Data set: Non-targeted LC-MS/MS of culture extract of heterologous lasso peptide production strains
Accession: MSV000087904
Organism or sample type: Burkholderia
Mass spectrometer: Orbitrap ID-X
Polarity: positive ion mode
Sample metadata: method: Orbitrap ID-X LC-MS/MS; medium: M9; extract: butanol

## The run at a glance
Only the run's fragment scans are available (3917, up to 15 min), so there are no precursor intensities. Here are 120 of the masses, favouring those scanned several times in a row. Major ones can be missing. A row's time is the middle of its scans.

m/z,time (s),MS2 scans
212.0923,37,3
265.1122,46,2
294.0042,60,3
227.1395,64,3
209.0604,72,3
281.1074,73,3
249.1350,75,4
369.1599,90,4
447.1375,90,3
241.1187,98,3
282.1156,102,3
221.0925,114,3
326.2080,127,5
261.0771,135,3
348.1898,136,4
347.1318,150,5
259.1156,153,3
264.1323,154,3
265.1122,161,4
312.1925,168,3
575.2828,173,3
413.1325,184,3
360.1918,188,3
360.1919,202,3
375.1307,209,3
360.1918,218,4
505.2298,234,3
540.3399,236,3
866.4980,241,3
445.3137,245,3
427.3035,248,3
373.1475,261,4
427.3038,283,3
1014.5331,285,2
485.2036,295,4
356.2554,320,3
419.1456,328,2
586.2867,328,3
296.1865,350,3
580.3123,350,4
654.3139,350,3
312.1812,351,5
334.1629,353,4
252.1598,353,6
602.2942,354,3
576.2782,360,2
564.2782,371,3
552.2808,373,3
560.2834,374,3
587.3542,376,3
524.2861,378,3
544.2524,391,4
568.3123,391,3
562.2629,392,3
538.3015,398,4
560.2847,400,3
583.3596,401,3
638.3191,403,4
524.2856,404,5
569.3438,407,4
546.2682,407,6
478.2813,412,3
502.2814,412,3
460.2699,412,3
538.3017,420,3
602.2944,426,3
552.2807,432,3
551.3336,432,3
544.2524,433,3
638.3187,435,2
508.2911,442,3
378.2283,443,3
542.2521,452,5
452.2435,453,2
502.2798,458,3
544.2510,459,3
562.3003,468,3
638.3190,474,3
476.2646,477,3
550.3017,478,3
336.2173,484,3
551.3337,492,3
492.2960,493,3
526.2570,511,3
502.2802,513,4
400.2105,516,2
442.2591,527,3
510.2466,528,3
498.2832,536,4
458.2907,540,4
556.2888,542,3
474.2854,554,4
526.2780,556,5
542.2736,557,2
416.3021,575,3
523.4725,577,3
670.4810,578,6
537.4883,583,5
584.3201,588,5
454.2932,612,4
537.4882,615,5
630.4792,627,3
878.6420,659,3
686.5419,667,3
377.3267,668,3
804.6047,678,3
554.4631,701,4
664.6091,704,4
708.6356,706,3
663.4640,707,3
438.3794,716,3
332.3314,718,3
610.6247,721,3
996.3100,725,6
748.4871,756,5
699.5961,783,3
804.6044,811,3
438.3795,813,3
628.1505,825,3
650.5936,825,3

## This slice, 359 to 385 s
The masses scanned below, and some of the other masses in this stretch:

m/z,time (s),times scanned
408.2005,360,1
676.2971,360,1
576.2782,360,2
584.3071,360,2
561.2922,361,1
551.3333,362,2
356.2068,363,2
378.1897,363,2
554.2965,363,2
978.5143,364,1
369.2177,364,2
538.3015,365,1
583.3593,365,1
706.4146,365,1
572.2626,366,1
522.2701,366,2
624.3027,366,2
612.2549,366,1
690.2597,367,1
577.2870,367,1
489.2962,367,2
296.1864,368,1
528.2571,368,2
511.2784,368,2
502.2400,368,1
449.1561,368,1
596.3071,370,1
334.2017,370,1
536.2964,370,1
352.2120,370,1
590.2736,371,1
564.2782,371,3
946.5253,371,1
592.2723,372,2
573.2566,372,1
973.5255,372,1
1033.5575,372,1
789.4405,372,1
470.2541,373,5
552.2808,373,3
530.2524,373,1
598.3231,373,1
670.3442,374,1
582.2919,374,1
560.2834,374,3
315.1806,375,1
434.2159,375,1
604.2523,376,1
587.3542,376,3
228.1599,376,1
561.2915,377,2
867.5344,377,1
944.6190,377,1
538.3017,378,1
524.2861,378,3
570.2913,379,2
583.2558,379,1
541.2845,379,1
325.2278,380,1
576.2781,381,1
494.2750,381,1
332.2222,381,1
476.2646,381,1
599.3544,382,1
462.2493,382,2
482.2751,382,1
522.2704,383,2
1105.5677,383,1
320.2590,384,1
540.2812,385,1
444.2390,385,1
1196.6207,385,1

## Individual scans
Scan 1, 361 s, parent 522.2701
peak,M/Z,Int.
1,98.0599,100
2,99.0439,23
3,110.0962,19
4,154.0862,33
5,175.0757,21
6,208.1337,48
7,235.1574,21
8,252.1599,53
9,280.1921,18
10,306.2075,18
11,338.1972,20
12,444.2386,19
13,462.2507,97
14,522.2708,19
Composition C27H40NO9+; not identified further. Estimated probability 1.00. Class: Fatty Acyls.
Fragment ions: 522.2708 precursor; 444.2386 C25H34NO6+ (loss of C2H6O3); 338.1972 C18H28NO5+; 306.2075 C18H28NO3+; 252.1599 C14H22NO3+; 235.1574 C14H21NO2+•; 208.1337 C12H18NO2+; 175.0757 C11H11O2+; 154.0862 C8H12NO2+; 110.0962 C7H12N+; 99.0439 C5H7O2+; 98.0599 C5H8NO+

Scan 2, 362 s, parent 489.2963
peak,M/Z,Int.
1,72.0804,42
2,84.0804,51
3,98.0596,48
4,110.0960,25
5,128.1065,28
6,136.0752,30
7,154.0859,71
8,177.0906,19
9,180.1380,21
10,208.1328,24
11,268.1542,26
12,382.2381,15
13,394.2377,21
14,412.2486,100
Composition C27H41N2O6+; not identified further. Estimated probability 1.00.
Fragment ions: 412.2486 C25H34NO4+ (loss of C2H7NO2); 394.2377 C25H32NO3+; 382.2381 C24H32NO3+; 268.1542 C14H22NO4+; 208.1328 C12H18NO2+; 180.1380 C11H18NO+; 177.0906 C11H13O2+; 154.0859 C8H12NO2+; 136.0752 C8H10NO+; 128.1065 C7H14NO+; 110.0960 C7H12N+; 98.0596 C5H8NO+; 84.0804 C5H10N+; 72.0804 C4H10N+

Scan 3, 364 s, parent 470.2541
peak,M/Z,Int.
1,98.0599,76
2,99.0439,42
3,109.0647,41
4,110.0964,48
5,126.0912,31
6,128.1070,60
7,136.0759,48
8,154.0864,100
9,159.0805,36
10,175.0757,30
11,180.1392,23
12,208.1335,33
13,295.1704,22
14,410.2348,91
Composition C27H36NO6+; not identified further. Estimated probability 0.99.
Fragment ions: 295.1704 C20H23O2+; 208.1335 C12H18NO2+; 180.1392 C11H18NO+; 175.0757 C11H11O2+; 159.0805 C11H11O+; 154.0864 C8H12NO2+; 136.0759 C8H10NO+; 128.1070 C7H14NO+; 126.0912 C7H12NO+; 110.0964 C7H12N+; 109.0647 C7H9O+; 99.0439 C5H7O2+; 98.0599 C5H8NO+

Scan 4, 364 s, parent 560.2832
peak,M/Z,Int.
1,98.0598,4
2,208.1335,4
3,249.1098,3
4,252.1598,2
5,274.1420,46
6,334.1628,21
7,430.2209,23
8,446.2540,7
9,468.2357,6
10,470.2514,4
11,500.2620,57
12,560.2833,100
Likely formula C28H43NO9 ([M+Na]+, ion C28H43NNaO9+). Estimated probability 1.00.
Fragment ions: 560.2833 precursor; 500.2620 C26H39NNaO7+ (loss of C2H4O2); 468.2357 C25H35NNaO6+ (loss of C3H8O3); 446.2540 C25H36NO6+; 334.1628 C16H25NNaO5+; 274.1420 C14H21NNaO3+; 249.1098 C12H18NaO4+; 208.1335 C12H18NO2+; 98.0598 C5H8NO+

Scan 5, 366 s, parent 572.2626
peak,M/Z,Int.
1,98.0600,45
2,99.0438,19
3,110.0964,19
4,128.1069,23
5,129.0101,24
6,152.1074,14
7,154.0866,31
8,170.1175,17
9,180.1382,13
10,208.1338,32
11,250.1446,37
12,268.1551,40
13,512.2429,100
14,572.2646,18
Tentatively Thailanstatin B, CC(=O)OC(C)C=CC(=O)NC1CC(C)C(CC=C(C)C=CC2OC(CC(=O)O)CC(O)(CCl)C2O)OC1C or a related isomer (C28H42ClNO9, [M+H]+). Estimated probability 0.51.
Candidates for C28H42ClNO9 [M+H]+, with the chance of each: Thailanstatin B, CC(=O)OC(C)C=CC(=O)NC1CC(C)C(CC=C(C)C=CC2OC(CC(=O)O)CC(O)(CCl)C2O)OC1C, p=32%; not listed, p=68%
Fragment ions: 572.2646 precursor; 512.2429 C26H39ClNO7+ (loss of C2H4O2); 268.1551 C14H22NO4+; 250.1446 C14H20NO3+; 208.1338 C12H18NO2+; 180.1382 C11H18NO+; 170.1175 C9H16NO2+; 154.0866 C8H12NO2+; 152.1074 C9H14NO+; 129.0101 C6H6ClO+; 128.1069 C7H14NO+; 110.0964 C7H12N+; 99.0438 C5H7O2+; 98.0600 C5H8NO+

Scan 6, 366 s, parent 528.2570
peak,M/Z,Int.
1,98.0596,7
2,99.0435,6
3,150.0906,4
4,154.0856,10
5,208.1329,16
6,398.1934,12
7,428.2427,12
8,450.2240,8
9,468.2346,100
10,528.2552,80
Likely formula C27H39NO8 ([M+Na]+, ion C27H39NNaO8+). Estimated probability 1.00. Class: Fatty Acyls.
Candidates for C27H39NO8 [M+Na]+, with the chance of each: CC(=O)OC(C)C=CC(=O)NC1CC(C)C(CC=C(C)C=CC2OC(C)(O)CC3(CO3)C2=O)OC1C (in silico), p=14%; CC(=O)OC(C)C=CC(=O)NC1CC(C)C(CC=C(C)C=CC2OC(CC=O)CC3(CO3)O2)OC1C, p=5%; CC(=O)OC(C)C=CC(=O)NC1CC(C)C(CC=C(C)C=CC2OC(C)=C(O)C3(CO3)C2O)OC1C (in silico), p=3%; not listed, p=78%
Fragment ions: 528.2552 precursor; 468.2346 C25H35NNaO6+ (loss of C2H4O2); 450.2240 C25H33NNaO5+ (loss of C2H6O3); 428.2427 C25H34NO5+; 398.1934 C21H29NNaO5+; 208.1329 C12H18NO2+; 154.0856 C8H12NO2+; 99.0435 C5H7O2+; 98.0596 C5H8NO+

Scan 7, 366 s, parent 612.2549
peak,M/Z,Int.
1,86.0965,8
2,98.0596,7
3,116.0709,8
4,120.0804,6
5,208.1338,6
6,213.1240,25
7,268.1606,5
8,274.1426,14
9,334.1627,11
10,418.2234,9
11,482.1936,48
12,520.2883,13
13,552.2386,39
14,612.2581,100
Fragments with one fitting formula: 120.0804 C8H10N+, 116.0709 C5H10NO2+, 86.0965 C5H12N+. Possible markers: 86.0965 (leucine or isoleucine immonium).

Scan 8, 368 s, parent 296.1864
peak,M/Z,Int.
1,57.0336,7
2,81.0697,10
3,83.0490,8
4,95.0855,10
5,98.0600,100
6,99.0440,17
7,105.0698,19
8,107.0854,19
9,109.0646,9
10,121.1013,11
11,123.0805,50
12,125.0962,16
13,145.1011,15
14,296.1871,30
Best ion formula, uncertain: C16H26NO4+. Estimated probability 0.79.
Fragment ions: 296.1871 precursor; 145.1011 C11H13+; 125.0962 C8H13O+; 123.0805 C8H11O+; 121.1013 C9H13+; 109.0646 C7H9O+; 107.0854 C8H11+; 105.0698 C8H9+; 99.0440 C5H7O2+; 98.0600 C5H8NO+; 95.0855 C7H11+; 83.0490 C5H7O+; 81.0697 C6H9+; 57.0336 C3H5O+

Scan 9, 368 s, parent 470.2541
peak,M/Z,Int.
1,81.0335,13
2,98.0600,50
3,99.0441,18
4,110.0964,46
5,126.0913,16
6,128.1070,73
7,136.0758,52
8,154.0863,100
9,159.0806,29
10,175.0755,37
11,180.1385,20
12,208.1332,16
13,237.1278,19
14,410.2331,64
Composition C27H36NO6+; not identified further. Estimated probability 0.99.
Fragment ions: 410.2331 C25H32NO4+ (loss of C2H4O2); 237.1278 C17H17O+; 208.1332 C12H18NO2+; 180.1385 C11H18NO+; 175.0755 C11H11O2+; 159.0806 C11H11O+; 154.0863 C8H12NO2+; 136.0758 C8H10NO+; 128.1070 C7H14NO+; 126.0913 C7H12NO+; 110.0964 C7H12N+; 99.0441 C5H7O2+; 98.0600 C5H8NO+; 81.0335 C5H5O+

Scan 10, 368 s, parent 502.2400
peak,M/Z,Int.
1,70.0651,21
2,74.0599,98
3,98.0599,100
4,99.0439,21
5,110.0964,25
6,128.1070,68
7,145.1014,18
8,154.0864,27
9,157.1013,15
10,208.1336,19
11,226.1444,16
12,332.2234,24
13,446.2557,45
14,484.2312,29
Ranked ion formulas (unconfirmed): C22H36N3O10+, score 0.59; C25H37NNaO8+, score 0.30. If right, neutral C22H35N3O10, [M+H]+. Under C22H36N3O10+: assigned ions: 332.2234 C20H30NO3+, 226.1444 C12H20NO3+, 208.1336 C12H18NO2+, 157.1013 C12H13+, 154.0864 C8H12NO2+, 145.1014 C11H13+, 128.1070 C7H14NO+, 110.0964 C7H12N+, 99.0439 C5H7O2+, 98.0599 C5H8NO+, 74.0599 C3H8NO+, 70.0651 C4H8N+.

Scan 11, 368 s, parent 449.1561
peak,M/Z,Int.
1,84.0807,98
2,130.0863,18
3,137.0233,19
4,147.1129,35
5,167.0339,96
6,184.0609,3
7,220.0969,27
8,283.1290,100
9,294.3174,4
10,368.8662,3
Likely formula C21H24N2O9 ([M+H]+, ion C21H25N2O9+). Estimated probability 0.99. Class: Benzene and substituted derivatives.
Fragment ions: 283.1290 C13H19N2O5+; 220.0969 C12H14NO3+; 167.0339 C8H7O4+; 147.1129 C6H15N2O2+; 137.0233 C7H5O3+; 130.0863 C6H12NO2+; 84.0807 C5H10N+

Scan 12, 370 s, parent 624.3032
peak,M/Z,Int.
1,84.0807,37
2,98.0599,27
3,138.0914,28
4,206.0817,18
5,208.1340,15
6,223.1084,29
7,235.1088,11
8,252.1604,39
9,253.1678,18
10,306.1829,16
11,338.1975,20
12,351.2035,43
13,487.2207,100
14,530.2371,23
Fragments with one fitting formula: 138.0914 C8H12NO+, 98.0599 C5H8NO+, 84.0807 C5H10N+. Possible markers: 84.0807 (lysine or pipecolate immonium).

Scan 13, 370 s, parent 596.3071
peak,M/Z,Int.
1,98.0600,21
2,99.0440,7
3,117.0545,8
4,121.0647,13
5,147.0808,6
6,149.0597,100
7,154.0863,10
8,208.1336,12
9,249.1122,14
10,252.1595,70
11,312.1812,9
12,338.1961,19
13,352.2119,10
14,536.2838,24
Composition C30H46NO11+; not identified further. Estimated probability 0.96.
Fragment ions: 536.2838 C28H42NO9+ (loss of C2H4O2); 352.2119 C19H30NO5+; 338.1961 C18H28NO5+; 312.1812 C16H26NO5+; 252.1595 C14H22NO3+; 249.1122 C14H17O4+; 208.1336 C12H18NO2+; 154.0863 C8H12NO2+; 149.0597 C9H9O2+; 147.0808 C10H11O+; 121.0647 C8H9O+; 117.0545 C5H9O3+; 99.0440 C5H7O2+; 98.0600 C5H8NO+

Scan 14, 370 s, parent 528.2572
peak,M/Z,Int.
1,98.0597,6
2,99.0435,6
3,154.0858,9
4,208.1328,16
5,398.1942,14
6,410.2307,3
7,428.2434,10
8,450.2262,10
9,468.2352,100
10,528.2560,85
Likely formula C27H39NO8 ([M+Na]+, ion C27H39NNaO8+). Estimated probability 1.00. Class: Fatty Acyls.
Candidates for C27H39NO8 [M+Na]+, with the chance of each: CC(=O)OC(C)C=CC(=O)NC1CC(C)C(CC=C(C)C=CC2OC(C)(O)CC3(CO3)C2=O)OC1C (in silico), p=14%; CC(=O)OC(C)C=CC(=O)NC1CC(C)C(CC=C(C)C=CC2OC(CC=O)CC3(CO3)O2)OC1C, p=5%; CC(=O)OC(C)C=CC(=O)NC1CC(C)C(CC=C(C)C=CC2OC(C)=C(O)C3(CO3)C2O)OC1C (in silico), p=3%; not listed, p=78%
Fragment ions: 528.2560 precursor; 468.2352 C25H35NNaO6+ (loss of C2H4O2); 428.2434 C25H34NO5+; 208.1328 C12H18NO2+; 154.0858 C8H12NO2+; 99.0435 C5H7O2+; 98.0597 C5H8NO+

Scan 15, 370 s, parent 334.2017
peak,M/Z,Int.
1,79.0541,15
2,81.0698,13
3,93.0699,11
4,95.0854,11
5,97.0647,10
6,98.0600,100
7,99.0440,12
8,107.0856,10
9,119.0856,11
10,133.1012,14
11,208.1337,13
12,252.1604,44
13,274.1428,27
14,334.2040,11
Composition C19H28NO4+; not identified further. Estimated probability 1.00.
Fragment ions: 334.2040 precursor; 274.1428 C16H20NO3+ (loss of C3H8O); 252.1604 C14H22NO3+ (loss of C5H6O); 208.1337 C12H18NO2+; 133.1012 C10H13+; 119.0856 C9H11+; 107.0856 C8H11+; 99.0440 C5H7O2+; 98.0600 C5H8NO+; 97.0647 C6H9O+; 95.0854 C7H11+; 93.0699 C7H9+; 81.0698 C6H9+; 79.0541 C6H7+

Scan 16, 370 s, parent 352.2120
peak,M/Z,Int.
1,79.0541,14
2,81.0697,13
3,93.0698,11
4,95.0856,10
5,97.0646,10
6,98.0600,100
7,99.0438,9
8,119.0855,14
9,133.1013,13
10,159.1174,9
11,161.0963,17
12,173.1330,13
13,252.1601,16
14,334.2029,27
Composition C19H30NO5+; not identified further. Estimated probability 1.00.
Fragment ions: 252.1601 C14H22NO3+; 173.1330 C13H17+; 161.0963 C11H13O+; 159.1174 C12H15+; 133.1013 C10H13+; 119.0855 C9H11+; 99.0438 C5H7O2+; 98.0600 C5H8NO+; 97.0646 C6H9O+; 95.0856 C7H11+; 93.0698 C7H9+; 81.0697 C6H9+; 79.0541 C6H7+

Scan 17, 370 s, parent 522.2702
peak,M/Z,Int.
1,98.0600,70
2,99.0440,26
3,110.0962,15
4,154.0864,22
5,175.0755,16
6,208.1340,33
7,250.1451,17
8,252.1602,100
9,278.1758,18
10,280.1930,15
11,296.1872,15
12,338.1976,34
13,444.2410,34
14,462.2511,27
Composition C27H40NO9+; not identified further. Estimated probability 1.00. Class: Fatty Acyls.
Fragment ions: 338.1976 C18H28NO5+; 278.1758 C16H24NO3+; 252.1602 C14H22NO3+; 208.1340 C12H18NO2+; 175.0755 C11H11O2+; 154.0864 C8H12NO2+; 110.0962 C7H12N+; 99.0440 C5H7O2+; 98.0600 C5H8NO+

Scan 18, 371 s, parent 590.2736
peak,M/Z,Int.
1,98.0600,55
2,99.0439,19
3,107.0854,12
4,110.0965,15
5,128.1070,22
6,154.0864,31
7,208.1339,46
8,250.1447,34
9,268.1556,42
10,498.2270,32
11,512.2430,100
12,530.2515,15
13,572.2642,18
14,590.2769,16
Best ion formula, uncertain: C28H45ClNO10+. Estimated probability 0.54.
Fragment ions: 590.2769 precursor; 572.2642 C28H43ClNO9+ (loss of H2O); 530.2515 C26H41ClNO8+ (loss of C2H4O2); 512.2430 C26H39ClNO7+ (loss of C2H6O3); 498.2270 C25H37ClNO7+ (loss of C3H8O3); 250.1447 C14H20NO3+; 208.1339 C12H18NO2+; 154.0864 C8H12NO2+; 128.1070 C7H14NO+; 110.0965 C7H12N+; 107.0854 C8H11+; 99.0439 C5H7O2+; 98.0600 C5H8NO+

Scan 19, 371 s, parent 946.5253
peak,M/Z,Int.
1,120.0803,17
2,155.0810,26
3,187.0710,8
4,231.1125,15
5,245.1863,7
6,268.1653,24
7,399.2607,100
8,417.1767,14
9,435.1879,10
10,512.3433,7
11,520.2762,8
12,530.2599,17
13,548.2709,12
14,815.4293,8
Fragments with one fitting formula: 120.0803 C8H10N+. Possible markers: 120.0803 (phenylalanine immonium).

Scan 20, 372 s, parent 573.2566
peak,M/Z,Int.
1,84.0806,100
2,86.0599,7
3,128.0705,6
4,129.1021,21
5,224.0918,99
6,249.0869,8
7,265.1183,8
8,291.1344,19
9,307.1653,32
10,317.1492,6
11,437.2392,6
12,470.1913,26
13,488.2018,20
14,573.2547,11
Likely formula C28H36N4O9 ([M+H]+, ion C28H37N4O9+). Estimated probability 0.93.
Fragment ions: 573.2547 precursor; 488.2018 C24H30N3O8+ (loss of C4H7NO); 470.1913 C24H28N3O7+; 437.2392 C21H33N4O6+; 317.1492 C17H21N2O4+; 307.1653 C16H23N2O4+; 291.1344 C15H19N2O4+; 265.1183 C13H17N2O4+; 249.0869 C12H13N2O4+; 224.0918 C11H14NO4+; 129.1021 C6H13N2O+; 128.0705 C6H10NO2+; 86.0599 C4H8NO+; 84.0806 C5H10N+

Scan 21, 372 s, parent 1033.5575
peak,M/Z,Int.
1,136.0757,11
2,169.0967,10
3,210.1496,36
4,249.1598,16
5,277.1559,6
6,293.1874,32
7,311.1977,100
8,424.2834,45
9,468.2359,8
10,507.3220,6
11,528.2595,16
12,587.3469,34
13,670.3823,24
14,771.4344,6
Fragments with one fitting formula: 136.0757 C8H10NO+.

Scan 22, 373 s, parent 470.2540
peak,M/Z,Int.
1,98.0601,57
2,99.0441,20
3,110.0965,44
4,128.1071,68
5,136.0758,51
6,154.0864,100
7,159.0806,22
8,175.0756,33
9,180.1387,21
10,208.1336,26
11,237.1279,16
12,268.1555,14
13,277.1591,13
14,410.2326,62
Composition C27H36NO6+; not identified further. Estimated probability 0.99.
Fragment ions: 410.2326 C25H32NO4+ (loss of C2H4O2); 277.1591 C20H21O+; 268.1555 C14H22NO4+; 237.1279 C17H17O+; 208.1336 C12H18NO2+; 180.1387 C11H18NO+; 175.0756 C11H11O2+; 159.0806 C11H11O+; 154.0864 C8H12NO2+; 136.0758 C8H10NO+; 128.1071 C7H14NO+; 110.0965 C7H12N+; 99.0441 C5H7O2+; 98.0601 C5H8NO+

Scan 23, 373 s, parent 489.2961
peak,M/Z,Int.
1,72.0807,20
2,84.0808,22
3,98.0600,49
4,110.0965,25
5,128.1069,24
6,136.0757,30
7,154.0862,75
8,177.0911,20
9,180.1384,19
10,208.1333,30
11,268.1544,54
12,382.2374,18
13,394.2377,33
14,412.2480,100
Composition C27H41N2O6+; not identified further. Estimated probability 1.00.
Fragment ions: 412.2480 C25H34NO4+ (loss of C2H7NO2); 394.2377 C25H32NO3+; 382.2374 C24H32NO3+; 268.1544 C14H22NO4+; 208.1333 C12H18NO2+; 180.1384 C11H18NO+; 177.0911 C11H13O2+; 154.0862 C8H12NO2+; 136.0757 C8H10NO+; 128.1069 C7H14NO+; 110.0965 C7H12N+; 98.0600 C5H8NO+; 84.0808 C5H10N+; 72.0807 C4H10N+

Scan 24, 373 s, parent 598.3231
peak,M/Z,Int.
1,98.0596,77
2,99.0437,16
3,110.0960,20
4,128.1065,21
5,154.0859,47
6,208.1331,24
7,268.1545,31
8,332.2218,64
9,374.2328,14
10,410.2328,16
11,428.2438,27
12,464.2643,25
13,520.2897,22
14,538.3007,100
Composition C30H48NO11+; not identified further. Estimated probability 1.00.
Fragment ions: 538.3007 C28H44NO9+ (loss of C2H4O2); 520.2897 C28H42NO8+ (loss of C2H6O3); 464.2643 C25H38NO7+; 374.2328 C22H32NO4+; 332.2218 C20H30NO3+; 268.1545 C14H22NO4+; 208.1331 C12H18NO2+; 154.0859 C8H12NO2+; 128.1065 C7H14NO+; 110.0960 C7H12N+; 99.0437 C5H7O2+; 98.0596 C5H8NO+

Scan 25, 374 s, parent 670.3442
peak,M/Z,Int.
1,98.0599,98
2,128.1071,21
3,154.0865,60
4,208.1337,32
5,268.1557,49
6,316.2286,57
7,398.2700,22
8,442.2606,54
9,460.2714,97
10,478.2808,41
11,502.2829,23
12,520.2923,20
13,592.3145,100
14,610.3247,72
Likely formula C33H51NO13 ([M+H]+, ion C33H52NO13+). Estimated probability 0.85.
Fragment ions: 610.3247 C31H48NO11+ (loss of C2H4O2); 520.2923 C28H42NO8+; 478.2808 C26H40NO7+; 442.2606 C26H36NO5+; 398.2700 C25H36NO3+; 208.1337 C12H18NO2+; 154.0865 C8H12NO2+; 128.1071 C7H14NO+; 98.0599 C5H8NO+

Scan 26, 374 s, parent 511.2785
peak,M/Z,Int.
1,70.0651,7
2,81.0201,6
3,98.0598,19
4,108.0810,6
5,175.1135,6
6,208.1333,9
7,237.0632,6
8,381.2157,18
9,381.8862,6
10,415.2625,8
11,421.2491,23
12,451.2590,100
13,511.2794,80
Best ion formula, uncertain: C29H39N2O6+. Another ion of the same compound would help confirm this. Estimated probability 0.60.
Fragment ions: 511.2794 precursor; 451.2590 C27H35N2O4+ (loss of C2H4O2); 421.2491 C26H33N2O3+ (loss of C3H6O3); 381.2157 C23H29N2O3+; 208.1333 C12H18NO2+; 108.0810 C7H10N+; 98.0598 C5H8NO+; 70.0651 C4H8N+

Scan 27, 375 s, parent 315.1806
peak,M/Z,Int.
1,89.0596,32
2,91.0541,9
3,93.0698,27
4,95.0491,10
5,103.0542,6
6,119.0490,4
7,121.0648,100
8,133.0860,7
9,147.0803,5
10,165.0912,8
Composition C16H27O6+; not identified further. Estimated probability 1.00. Class: Phenol ethers.
Fragment ions: 165.0912 C10H13O2+; 147.0803 C10H11O+; 133.0860 C6H13O3+; 121.0648 C8H9O+; 103.0542 C8H7+; 95.0491 C6H7O+; 93.0698 C7H9+; 91.0541 C7H7+; 89.0596 C4H9O2+

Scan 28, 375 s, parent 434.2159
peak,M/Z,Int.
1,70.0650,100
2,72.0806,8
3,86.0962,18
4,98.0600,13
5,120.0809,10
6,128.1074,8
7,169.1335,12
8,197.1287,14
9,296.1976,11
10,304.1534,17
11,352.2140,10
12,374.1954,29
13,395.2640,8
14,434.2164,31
Fragments with one fitting formula: 169.1335 C9H17N2O+, 128.1074 C7H14NO+, 120.0809 C8H10N+, 98.0600 C5H8NO+, 86.0962 C5H12N+, 72.0806 C4H10N+, 70.0650 C4H8N+. Possible markers: 86.0962 (leucine or isoleucine immonium), 70.0650 (proline immonium).

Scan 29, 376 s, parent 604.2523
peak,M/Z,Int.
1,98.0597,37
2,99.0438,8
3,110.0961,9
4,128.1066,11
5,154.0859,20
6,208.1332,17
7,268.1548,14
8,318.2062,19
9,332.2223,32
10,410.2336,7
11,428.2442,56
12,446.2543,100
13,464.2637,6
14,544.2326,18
Best ion formula, uncertain: C27H43NO12P+. Estimated probability 0.51.
Fragment ions: 544.2326 C25H39NO10P+ (loss of C2H4O2); 464.2637 C25H38NO7+; 446.2543 C25H36NO6+; 428.2442 C25H34NO5+; 410.2336 C25H32NO4+; 332.2223 C20H30NO3+; 318.2062 C19H28NO3+; 268.1548 C14H22NO4+; 208.1332 C12H18NO2+; 154.0859 C8H12NO2+; 128.1066 C7H14NO+; 110.0961 C7H12N+; 99.0438 C5H7O2+; 98.0597 C5H8NO+

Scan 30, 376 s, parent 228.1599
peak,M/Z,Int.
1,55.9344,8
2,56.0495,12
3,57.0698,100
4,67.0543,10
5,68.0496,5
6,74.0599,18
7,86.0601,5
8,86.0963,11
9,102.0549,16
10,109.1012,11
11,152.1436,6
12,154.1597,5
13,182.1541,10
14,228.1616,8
Likely formula C12H21NO3 ([M+H]+, ion C12H22NO3+). Estimated probability 0.98. Class: Carboxylic acids and derivatives.
Fragment ions: 228.1616 precursor; 182.1541 C11H20NO+ (loss of CH2O2); 154.1597 C10H20N+ (loss of C2H2O3); 152.1436 C10H18N+ (loss of C2H4O3); 109.1012 C8H13+; 102.0549 C4H8NO2+; 86.0963 C5H12N+; 86.0601 C4H8NO+; 74.0599 C3H8NO+; 68.0496 C4H6N+; 67.0543 C5H7+; 57.0698 C4H9+; 56.0495 C3H6N+

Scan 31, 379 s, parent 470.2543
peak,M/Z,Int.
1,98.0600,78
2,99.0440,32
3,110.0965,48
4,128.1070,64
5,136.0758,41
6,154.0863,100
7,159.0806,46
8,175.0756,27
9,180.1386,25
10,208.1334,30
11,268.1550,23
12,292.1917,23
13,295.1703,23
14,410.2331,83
Composition C27H36NO6+; not identified further. Estimated probability 0.99.
Fragment ions: 410.2331 C25H32NO4+ (loss of C2H4O2); 295.1703 C20H23O2+; 292.1917 C17H26NO3+; 268.1550 C14H22NO4+; 208.1334 C12H18NO2+; 180.1386 C11H18NO+; 175.0756 C11H11O2+; 159.0806 C11H11O+; 154.0863 C8H12NO2+; 136.0758 C8H10NO+; 128.1070 C7H14NO+; 110.0965 C7H12N+; 99.0440 C5H7O2+; 98.0600 C5H8NO+

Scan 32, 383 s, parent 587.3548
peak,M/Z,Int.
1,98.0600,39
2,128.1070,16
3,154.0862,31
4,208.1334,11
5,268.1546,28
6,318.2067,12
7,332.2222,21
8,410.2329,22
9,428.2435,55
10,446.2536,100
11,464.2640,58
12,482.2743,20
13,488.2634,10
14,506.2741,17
Fragments with one fitting formula: 154.0862 C8H12NO2+, 128.1070 C7H14NO+, 98.0600 C5H8NO+.

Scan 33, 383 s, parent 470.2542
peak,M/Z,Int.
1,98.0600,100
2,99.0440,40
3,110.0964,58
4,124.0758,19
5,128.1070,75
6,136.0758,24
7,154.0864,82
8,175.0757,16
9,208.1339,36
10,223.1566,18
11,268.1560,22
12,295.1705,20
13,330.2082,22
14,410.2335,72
Composition C27H36NO6+; not identified further. Estimated probability 0.99.
Fragment ions: 410.2335 C25H32NO4+ (loss of C2H4O2); 295.1705 C20H23O2+; 223.1566 C13H21NO2+•; 208.1339 C12H18NO2+; 175.0757 C11H11O2+; 154.0864 C8H12NO2+; 136.0758 C8H10NO+; 128.1070 C7H14NO+; 124.0758 C7H10NO+; 110.0964 C7H12N+; 99.0440 C5H7O2+; 98.0600 C5H8NO+

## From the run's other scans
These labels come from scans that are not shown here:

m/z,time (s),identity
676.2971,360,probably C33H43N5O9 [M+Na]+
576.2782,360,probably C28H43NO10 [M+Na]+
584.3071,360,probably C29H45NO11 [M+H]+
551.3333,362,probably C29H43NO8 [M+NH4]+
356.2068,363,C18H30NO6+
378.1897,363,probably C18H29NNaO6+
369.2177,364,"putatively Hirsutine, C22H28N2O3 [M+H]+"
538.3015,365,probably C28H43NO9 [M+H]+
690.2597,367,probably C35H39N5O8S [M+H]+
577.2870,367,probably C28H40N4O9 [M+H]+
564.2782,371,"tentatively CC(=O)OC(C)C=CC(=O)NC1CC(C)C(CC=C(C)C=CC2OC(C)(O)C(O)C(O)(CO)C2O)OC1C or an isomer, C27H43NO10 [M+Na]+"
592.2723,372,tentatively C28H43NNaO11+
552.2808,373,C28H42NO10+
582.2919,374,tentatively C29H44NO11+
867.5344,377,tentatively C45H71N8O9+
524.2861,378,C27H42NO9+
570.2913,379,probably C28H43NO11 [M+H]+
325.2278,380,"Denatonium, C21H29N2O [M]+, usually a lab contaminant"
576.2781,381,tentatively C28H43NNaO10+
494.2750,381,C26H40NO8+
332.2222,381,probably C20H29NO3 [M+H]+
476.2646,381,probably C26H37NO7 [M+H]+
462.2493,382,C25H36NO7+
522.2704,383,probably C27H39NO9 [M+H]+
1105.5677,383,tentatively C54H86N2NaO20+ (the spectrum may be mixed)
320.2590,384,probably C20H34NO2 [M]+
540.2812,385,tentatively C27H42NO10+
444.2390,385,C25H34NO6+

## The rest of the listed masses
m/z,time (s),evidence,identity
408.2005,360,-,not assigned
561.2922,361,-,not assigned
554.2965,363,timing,probably [M+H]+ of the molecule that gives 576.2782 (C28H43NO10)
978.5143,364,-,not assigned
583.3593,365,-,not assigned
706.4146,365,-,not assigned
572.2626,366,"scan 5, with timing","tentatively Thailanstatin B or an isomer, C28H42ClNO9 [M+H]+, though it may just be [M+K]+ of the molecule that gives 551.3333 (C29H43NO8)"
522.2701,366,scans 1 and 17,C27H40NO9+
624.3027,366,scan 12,not assigned
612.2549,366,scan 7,not assigned
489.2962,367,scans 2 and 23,C27H41N2O6+
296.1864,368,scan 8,tentatively C16H26NO4+
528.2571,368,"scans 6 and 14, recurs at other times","probably C27H39NO8 [M+Na]+ (perhaps background, or a peak's tail)"
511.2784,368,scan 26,tentatively C29H39N2O6+
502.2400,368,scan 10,not assigned
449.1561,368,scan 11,probably C21H24N2O9 [M+H]+
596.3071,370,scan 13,C30H46NO11+
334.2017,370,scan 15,C19H28NO4+
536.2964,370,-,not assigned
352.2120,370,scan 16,C19H30NO5+
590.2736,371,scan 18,tentatively C28H45ClNO10+
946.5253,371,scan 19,not assigned
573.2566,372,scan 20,probably C28H36N4O9 [M+H]+
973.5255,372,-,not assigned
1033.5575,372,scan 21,not assigned
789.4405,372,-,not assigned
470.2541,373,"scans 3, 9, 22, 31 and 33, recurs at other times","C27H36NO6+ (perhaps background, or a peak's tail)"
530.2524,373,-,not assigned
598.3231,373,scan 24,C30H48NO11+
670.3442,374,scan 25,probably C33H51NO13 [M+H]+
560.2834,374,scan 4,probably C28H43NO9 [M+Na]+
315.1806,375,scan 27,C16H27O6+
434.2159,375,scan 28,not assigned
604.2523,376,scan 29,tentatively C27H43NO12P+
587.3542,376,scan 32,not assigned
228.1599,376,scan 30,probably C12H21NO3 [M+H]+
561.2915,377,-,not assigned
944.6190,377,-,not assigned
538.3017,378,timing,probably [M+H]+ of the molecule that gives 560.2834 (C28H43NO9)
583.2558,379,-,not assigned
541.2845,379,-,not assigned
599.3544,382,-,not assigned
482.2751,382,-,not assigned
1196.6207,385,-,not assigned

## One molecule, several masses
- At 360 s, 2 masses probably come from one molecule, C28H43NO10: 576.2782 [M+Na]+ and 554.2965 [M+H]+.
- At 374 s, 2 masses probably come from one molecule, C28H43NO9: 560.2834 [M+Na]+ and 538.3017 [M+H]+.